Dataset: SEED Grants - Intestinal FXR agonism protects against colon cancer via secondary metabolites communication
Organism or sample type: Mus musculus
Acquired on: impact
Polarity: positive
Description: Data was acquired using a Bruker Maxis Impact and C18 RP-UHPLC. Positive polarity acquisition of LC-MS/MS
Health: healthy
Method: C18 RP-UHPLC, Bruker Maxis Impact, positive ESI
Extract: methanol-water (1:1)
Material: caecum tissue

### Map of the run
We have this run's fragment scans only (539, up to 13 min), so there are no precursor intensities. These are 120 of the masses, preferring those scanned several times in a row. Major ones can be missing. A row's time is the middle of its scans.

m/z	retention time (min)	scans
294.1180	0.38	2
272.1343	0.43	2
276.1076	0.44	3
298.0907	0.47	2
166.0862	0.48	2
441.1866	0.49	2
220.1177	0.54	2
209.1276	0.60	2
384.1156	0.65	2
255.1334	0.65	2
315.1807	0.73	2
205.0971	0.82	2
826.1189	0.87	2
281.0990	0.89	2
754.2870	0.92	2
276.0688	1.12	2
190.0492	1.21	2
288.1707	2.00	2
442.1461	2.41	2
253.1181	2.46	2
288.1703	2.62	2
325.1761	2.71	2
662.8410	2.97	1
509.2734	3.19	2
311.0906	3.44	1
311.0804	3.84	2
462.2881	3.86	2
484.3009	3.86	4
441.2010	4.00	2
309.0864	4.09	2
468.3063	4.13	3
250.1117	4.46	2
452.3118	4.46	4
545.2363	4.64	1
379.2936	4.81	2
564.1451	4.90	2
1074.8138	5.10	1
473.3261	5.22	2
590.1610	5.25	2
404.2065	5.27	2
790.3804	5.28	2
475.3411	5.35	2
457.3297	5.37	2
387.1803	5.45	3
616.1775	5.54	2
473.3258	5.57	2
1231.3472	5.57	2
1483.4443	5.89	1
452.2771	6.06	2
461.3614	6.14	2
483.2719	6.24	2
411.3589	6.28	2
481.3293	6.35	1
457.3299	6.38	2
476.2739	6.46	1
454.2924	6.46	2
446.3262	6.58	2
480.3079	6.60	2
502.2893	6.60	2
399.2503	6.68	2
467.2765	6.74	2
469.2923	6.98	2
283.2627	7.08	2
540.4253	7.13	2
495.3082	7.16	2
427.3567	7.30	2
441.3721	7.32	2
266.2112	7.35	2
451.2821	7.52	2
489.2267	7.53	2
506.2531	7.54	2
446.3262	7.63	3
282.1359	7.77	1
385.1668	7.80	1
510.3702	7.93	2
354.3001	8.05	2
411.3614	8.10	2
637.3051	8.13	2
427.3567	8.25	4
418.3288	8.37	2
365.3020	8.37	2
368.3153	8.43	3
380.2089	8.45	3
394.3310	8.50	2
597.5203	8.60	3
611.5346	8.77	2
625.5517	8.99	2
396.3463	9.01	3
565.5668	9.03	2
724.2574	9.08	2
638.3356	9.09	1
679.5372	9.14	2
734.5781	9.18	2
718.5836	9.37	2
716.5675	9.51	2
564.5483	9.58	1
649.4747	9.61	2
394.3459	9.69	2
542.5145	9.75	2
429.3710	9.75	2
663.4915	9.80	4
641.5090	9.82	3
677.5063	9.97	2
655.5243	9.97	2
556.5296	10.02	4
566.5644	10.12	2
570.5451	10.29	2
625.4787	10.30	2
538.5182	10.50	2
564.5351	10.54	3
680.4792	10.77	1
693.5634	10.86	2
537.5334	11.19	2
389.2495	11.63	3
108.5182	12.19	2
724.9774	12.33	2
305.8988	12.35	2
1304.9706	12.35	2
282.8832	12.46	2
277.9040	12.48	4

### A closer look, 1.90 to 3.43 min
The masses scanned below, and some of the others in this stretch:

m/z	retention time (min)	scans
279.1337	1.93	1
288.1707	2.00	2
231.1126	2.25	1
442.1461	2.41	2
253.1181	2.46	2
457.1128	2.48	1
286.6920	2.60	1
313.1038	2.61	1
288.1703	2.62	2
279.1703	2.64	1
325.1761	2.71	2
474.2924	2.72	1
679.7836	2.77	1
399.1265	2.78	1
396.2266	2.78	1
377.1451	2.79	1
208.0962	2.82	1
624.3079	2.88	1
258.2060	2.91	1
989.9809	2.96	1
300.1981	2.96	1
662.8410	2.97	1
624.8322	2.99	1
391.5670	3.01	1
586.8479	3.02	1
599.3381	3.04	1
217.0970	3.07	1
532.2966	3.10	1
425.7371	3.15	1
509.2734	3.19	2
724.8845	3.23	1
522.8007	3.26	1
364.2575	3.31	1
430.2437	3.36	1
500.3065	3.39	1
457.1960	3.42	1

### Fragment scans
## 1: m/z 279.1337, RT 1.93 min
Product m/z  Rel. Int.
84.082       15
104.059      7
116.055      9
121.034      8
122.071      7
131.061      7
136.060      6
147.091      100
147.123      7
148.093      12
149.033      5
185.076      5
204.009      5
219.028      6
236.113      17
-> Best ion formula, uncertain: C14H19N2O4+.

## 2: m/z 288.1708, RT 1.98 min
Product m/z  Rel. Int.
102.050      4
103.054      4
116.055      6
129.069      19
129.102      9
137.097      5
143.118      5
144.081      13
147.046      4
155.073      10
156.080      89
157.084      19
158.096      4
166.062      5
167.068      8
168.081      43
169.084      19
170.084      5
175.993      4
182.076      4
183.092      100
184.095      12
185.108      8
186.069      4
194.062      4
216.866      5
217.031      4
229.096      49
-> Best ion formula, uncertain: C16H22N3O2+. (p = 0.62).
Peaks:
  m/z 103.054 C8H7+
  m/z 129.102 C6H13N2O+
  m/z 137.097 C9H13O+
  m/z 143.118 C7H15N2O+
  m/z 144.081 C10H10N+
  m/z 155.073 C11H9N+•
  m/z 156.080 C11H10N+
  m/z 168.081 C12H10N+
  m/z 183.092 C12H11N2+
  m/z 185.108 C12H13N2+

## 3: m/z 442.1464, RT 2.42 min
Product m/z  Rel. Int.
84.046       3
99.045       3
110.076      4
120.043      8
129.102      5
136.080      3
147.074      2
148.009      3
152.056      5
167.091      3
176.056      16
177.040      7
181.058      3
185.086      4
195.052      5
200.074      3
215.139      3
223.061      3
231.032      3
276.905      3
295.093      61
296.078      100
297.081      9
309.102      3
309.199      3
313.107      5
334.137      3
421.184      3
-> Likely folic acid, Nc1nc(=O)c2nc(CNc3ccc(C(=O)NC(CCC(=O)O)C(=O)O)cc3)cnc2[nH]1 (C19H19N7O6, [M+H]+). (p = 0.77). Likely class: Carboxylic acids and derivatives.
Peaks:
  m/z 129.102 C6H13N2O+
  m/z 195.052 C7H7N4O3+
  m/z 296.078 C14H10N5O3+
Chance of each structure for C19H19N7O6 [M+H]+:
  folic acid, Nc1nc(=O)c2nc(CNc3ccc(C(=O)NC(CCC(=O)O)C(=O)O)cc3)cnc2[nH]1 (0.77)
  NC(CCC(=O)Nc1nc(O)c2nc(CNc3ccc(C(=O)O)cc3)cnc2n1)C(=O)O (in silico) (0.03)
  none of these (0.20)

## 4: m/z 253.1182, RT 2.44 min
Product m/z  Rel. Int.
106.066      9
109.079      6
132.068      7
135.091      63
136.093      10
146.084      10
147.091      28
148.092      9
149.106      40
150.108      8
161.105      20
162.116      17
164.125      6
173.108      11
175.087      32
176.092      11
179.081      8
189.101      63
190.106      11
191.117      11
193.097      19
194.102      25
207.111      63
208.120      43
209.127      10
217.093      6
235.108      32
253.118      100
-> [M+H]+ of C12H16N2O4; best candidate, uncertain: 3-ethyl-2,5-pyrazinedipropanoic acid, CCc1nc(CCC(=O)O)cnc1CCC(=O)O. (p = 0.54).
Peaks:
  m/z 132.068 C8H8N2+•
  m/z 135.091 C8H11N2+
  m/z 146.084 C9H10N2+•
  m/z 147.091 C9H11N2+
  m/z 149.106 C9H13N2+
  m/z 162.116 C10H14N2+•
  m/z 173.108 C11H13N2+ (CH4O4 lost)
  m/z 175.087 C10H11N2O+ (C2H6O3 lost)
  m/z 179.081 C9H11N2O2+ (C3H6O2 lost)
  m/z 189.101 C11H13N2O+ (CH2O2 + H2O lost)
  m/z 193.097 C10H13N2O2+ (C2H4O2 lost)
  m/z 208.120 C11H16N2O2+•
  m/z 235.108 C12H15N2O3+ (H2O lost)
  m/z 253.118 C12H17N2O4+ (precursor)
Chance of each structure for C12H16N2O4 [M+H]+:
  3-ethyl-2,5-pyrazinedipropanoic acid, CCc1nc(CCC(=O)O)cnc1CCC(=O)O (0.54)
  Cc1nc(CCC(=O)O)c(C)nc1CCC(=O)O (0.11)
  none of these (0.35)

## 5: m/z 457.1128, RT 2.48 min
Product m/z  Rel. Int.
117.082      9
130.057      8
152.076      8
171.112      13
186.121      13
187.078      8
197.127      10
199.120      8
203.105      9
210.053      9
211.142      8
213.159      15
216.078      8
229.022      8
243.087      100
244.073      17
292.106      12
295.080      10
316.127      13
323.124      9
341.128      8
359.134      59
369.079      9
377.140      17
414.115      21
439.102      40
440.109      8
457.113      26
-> Likely flavin mononucleotide, Cc1cc2nc3c(O)nc(=O)nc-3n(CC(O)C(O)C(O)COP(=O)(O)O)c2cc1C (C17H21N4O9P, [M+H]+). (p = 0.77). Likely class: Pteridines and derivatives.
Peaks:
  m/z 171.112 C8H15N2O2+
  m/z 216.078 C9H15NO3P+
  m/z 229.022 C4H10N2O7P+
  m/z 244.073 C10H15NO4P+
  m/z 295.080 C8H16N4O6P+
  m/z 323.124 C15H19N2O6+
  m/z 359.134 C17H19N4O5+ (*CC(O)C(O)C(O)Cn1c2nc(=O)nc(O)c-2nc2cc(C)c(C)cc21)
  m/z 369.079 C10H18N4O9P+ (C7H4 lost)
  m/z 439.102 C17H20N4O8P+ (H2O lost)
  m/z 457.113 C17H22N4O9P+ (precursor)
Chance of each structure for C17H21N4O9P [M+H]+:
  flavin mononucleotide, Cc1cc2nc3c(O)nc(=O)nc-3n(CC(O)C(O)C(O)COP(=O)(O)O)c2cc1C (0.77)
  Cc1cc2nc3c(=O)[nH]c(=O)nc-3n(CC(O)C(O)C(CO)OP(=O)(O)O)c2cc1C (0.07)
  Cc1cc2nc3c(=O)[nH]c(=O)nc-3n(CC(O)C(OP(=O)(O)O)C(O)CO)c2cc1C (0.07)
  Cc1cc2nc3c(=O)n(P(=O)(O)O)c(=O)nc-3n(CC(O)C(O)C(O)CO)c2cc1C (0.04)
  none of these (0.05)

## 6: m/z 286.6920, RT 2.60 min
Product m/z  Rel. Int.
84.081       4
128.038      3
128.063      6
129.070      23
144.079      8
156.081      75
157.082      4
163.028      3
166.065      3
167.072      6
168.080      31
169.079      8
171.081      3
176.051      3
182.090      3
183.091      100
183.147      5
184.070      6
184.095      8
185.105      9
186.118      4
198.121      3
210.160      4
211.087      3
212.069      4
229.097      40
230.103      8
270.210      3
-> Unassigned.

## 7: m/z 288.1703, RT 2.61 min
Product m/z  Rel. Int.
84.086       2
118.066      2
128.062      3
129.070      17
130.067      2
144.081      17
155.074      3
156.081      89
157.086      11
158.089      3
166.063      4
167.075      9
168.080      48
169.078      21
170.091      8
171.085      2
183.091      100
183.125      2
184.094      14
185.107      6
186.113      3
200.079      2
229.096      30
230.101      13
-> Best ion formula, uncertain: C16H22N3O2+. (p = 0.62).
Peaks:
  m/z 129.070 C10H9+
  m/z 144.081 C10H10N+
  m/z 156.081 C11H10N+
  m/z 168.080 C12H10N+
  m/z 183.091 C12H11N2+
  m/z 185.107 C12H13N2+
  m/z 229.096 C13H13N2O2+ (C3H9N lost)

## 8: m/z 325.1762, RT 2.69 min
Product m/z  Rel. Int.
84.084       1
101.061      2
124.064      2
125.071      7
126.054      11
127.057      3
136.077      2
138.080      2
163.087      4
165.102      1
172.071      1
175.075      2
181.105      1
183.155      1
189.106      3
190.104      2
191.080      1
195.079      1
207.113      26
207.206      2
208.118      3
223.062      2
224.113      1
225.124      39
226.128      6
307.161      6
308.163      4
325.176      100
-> C16H25N2O5+; most likely C16H24N2O5 as [M+H]+. No structure assigned. A better scan would help confirm this. (p = 0.73).
Peaks:
  m/z 101.061 C5H9O2+
  m/z 125.071 C6H9N2O+
  m/z 126.054 C6H8NO2+
  m/z 163.087 C9H11N2O+
  m/z 175.075 C11H11O2+
  m/z 207.113 C11H15N2O2+
  m/z 225.124 C11H17N2O3+
  m/z 325.176 C16H25N2O5+ (precursor)

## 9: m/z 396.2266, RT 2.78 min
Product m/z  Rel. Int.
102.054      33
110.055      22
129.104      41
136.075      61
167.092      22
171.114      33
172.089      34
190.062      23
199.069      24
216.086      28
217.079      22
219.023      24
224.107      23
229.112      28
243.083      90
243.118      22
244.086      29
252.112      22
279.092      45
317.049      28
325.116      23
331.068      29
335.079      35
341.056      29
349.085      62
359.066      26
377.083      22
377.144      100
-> Small ions: 102.054 C4H8NO2+.

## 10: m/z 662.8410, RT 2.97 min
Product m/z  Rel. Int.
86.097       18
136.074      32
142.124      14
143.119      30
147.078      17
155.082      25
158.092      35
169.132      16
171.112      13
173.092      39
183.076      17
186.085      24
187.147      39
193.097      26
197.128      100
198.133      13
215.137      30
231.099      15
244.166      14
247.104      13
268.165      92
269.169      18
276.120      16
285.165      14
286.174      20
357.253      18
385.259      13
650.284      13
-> Small ions: 173.092 C7H13N2O3+, 158.092 C6H12N3O2+, 86.097 C5H12N+.

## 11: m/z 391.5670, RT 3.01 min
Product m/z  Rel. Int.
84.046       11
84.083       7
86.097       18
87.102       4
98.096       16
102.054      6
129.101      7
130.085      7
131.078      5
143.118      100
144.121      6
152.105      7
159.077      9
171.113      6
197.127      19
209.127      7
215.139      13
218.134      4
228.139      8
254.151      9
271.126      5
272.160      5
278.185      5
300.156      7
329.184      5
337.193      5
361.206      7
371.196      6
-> Small ions: 171.113 C8H15N2O2+, 159.077 C6H11N2O3+, 143.118 C7H15N2O+, 102.054 C4H8NO2+, 98.096 C6H12N+, 86.097 C5H12N+.

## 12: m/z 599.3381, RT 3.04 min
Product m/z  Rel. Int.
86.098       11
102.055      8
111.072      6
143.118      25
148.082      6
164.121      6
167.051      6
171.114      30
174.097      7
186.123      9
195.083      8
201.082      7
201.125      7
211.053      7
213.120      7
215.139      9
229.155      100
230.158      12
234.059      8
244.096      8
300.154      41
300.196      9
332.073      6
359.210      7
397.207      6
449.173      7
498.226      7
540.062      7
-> Small ions: 143.118 C7H15N2O+, 102.055 C4H8NO2+.

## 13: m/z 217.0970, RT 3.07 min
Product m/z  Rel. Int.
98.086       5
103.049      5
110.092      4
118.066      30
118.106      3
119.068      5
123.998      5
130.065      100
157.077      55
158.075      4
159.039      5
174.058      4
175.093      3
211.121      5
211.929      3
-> Best ion formula, uncertain: C12H13N2O2+. This ion alone may not settle the call. (p = 0.86).
Peaks:
  m/z 118.066 C8H8N+ (C4H5NO2 lost)
  m/z 130.065 C9H8N+ (C3H5NO2 lost)

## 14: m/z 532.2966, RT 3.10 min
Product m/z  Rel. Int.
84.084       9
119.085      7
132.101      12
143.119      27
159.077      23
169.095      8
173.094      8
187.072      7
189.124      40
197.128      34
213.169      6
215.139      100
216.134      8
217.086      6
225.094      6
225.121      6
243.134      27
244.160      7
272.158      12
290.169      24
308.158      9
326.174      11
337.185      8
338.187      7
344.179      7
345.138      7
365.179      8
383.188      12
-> Best ion formula, uncertain: C23H42N5O9+. (p = 0.77).
Peaks:
  m/z 119.085 C9H11+
  m/z 143.119 C7H15N2O+
  m/z 159.077 C6H11N2O3+
  m/z 187.072 C7H11N2O4+
  m/z 189.124 C8H17N2O3+
  m/z 197.128 C10H17N2O2+
  m/z 215.139 C10H19N2O3+
  m/z 216.134 C9H18N3O3+
  m/z 217.086 C13H13O3+
  m/z 243.134 C11H19N2O4+
  m/z 326.174 C20H24NO3+
  m/z 337.185 C15H29O8+
Chance of each structure for C23H41N5O9 [M+H]+:
  CCC(C)C(NC(=O)C(N)CCC(=O)O)C(=O)NC(C(=O)NCC(=O)NC(CC(C)C)C(=O)O)C(C)O (in silico) (0.04)
  CCC(C)C(N)C(=O)NC(CC(C)C)C(=O)NC(CCC(=O)O)C(=O)NC(C(=O)NCC(=O)O)C(C)O (0.03)
  CCC(C)C(N)C(=O)NC(CCC(=O)O)C(=O)NC(C(=O)NCC(=O)NC(C(=O)O)C(C)CC)C(C)O (in silico) (0.03)
  none of these (0.90)

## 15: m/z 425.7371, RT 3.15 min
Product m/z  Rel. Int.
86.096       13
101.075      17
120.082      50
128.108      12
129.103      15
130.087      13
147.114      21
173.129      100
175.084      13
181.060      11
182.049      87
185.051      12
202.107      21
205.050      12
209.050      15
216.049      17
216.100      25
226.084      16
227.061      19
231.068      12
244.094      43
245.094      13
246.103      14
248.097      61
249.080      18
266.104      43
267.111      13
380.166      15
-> Small ions: 86.096 C5H12N+.

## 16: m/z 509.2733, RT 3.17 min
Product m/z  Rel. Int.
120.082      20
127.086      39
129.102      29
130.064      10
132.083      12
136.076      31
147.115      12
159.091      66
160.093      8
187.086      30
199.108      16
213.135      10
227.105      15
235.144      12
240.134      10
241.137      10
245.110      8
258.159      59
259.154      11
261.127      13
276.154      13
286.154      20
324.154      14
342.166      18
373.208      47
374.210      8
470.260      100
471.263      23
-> Small ions: 159.091 C10H11N2+, 136.076 C8H10NO+, 129.102 C6H13N2O+.

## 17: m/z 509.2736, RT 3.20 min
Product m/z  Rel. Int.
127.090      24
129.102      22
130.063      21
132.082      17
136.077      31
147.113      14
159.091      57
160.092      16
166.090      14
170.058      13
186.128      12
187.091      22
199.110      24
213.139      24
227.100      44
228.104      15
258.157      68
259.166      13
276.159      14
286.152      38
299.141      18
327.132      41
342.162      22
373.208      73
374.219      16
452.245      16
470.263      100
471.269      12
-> Small ions: 159.091 C10H11N2+, 147.113 C6H15N2O2+, 129.102 C6H13N2O+.

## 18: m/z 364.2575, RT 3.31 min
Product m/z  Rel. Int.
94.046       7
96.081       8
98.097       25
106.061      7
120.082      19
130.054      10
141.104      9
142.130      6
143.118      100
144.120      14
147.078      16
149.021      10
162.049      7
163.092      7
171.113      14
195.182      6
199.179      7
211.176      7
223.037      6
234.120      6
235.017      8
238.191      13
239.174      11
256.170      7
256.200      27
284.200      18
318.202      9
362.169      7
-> Small ions: 171.113 C8H15N2O2+, 143.118 C7H15N2O+, 98.097 C6H12N+, 96.081 C6H10N+.

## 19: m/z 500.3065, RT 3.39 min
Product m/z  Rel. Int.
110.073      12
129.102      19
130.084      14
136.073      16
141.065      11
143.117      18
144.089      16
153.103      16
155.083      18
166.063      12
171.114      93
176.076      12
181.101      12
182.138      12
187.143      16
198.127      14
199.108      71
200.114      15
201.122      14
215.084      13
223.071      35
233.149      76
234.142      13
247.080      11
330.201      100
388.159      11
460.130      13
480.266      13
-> Best ion formula, uncertain: C23H42N5O7+. (p = 0.68).
Peaks:
  m/z 129.102 C6H13N2O+
  m/z 141.065 C6H9N2O2+
  m/z 166.063 C9H10O3+•
  m/z 181.101 C14H13+
  m/z 187.143 C9H19N2O2+
  m/z 198.127 C14H16N+
  m/z 199.108 C9H15N2O3+
  m/z 223.071 C10H11N2O4+
  m/z 233.149 C10H21N2O4+
  m/z 247.080 C10H15O7+
  m/z 330.201 C15H28N3O5+

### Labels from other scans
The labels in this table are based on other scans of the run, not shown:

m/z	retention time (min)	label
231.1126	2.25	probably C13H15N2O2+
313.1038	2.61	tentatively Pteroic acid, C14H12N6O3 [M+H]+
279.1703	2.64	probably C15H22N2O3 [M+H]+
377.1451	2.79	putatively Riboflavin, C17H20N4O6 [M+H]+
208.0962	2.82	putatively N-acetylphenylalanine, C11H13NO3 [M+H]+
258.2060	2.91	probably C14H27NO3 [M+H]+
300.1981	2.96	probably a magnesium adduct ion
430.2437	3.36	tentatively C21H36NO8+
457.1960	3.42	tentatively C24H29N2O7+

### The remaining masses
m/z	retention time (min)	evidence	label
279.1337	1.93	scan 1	tentatively C14H19N2O4+
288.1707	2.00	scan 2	tentatively C16H22N3O2+
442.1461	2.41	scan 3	likely folic acid, C19H19N7O6 [M+H]+
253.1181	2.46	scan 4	tentatively 3-ethyl-2,5-pyrazinedipropanoic acid, C12H16N2O4 [M+H]+
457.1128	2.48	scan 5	likely flavin mononucleotide, C17H21N4O9P [M+H]+
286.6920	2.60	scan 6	unlabelled
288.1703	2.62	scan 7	tentatively C16H22N3O2+
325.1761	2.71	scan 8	probably C16H24N2O5 [M+H]+
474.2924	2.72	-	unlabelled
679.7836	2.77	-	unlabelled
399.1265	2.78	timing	probably [M+Na]+ of the molecule that gives 377.1451 (putatively Riboflavin)
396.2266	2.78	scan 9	unlabelled
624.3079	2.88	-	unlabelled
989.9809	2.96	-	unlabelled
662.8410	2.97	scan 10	unlabelled
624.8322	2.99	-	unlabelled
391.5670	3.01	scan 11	unlabelled
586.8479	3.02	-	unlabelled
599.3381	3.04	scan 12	unlabelled
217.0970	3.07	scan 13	tentatively C12H13N2O2+
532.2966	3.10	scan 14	tentatively C23H42N5O9+
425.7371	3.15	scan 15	unlabelled
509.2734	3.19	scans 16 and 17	unlabelled
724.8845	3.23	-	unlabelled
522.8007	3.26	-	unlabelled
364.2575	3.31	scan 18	unlabelled
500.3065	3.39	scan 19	tentatively C23H42N5O7+

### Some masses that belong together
- At 2.79 min, 2 masses probably come from one molecule, putatively Riboflavin (C17H20N4O6): 377.1451 [M+H]+ and 399.1265 [M+Na]+.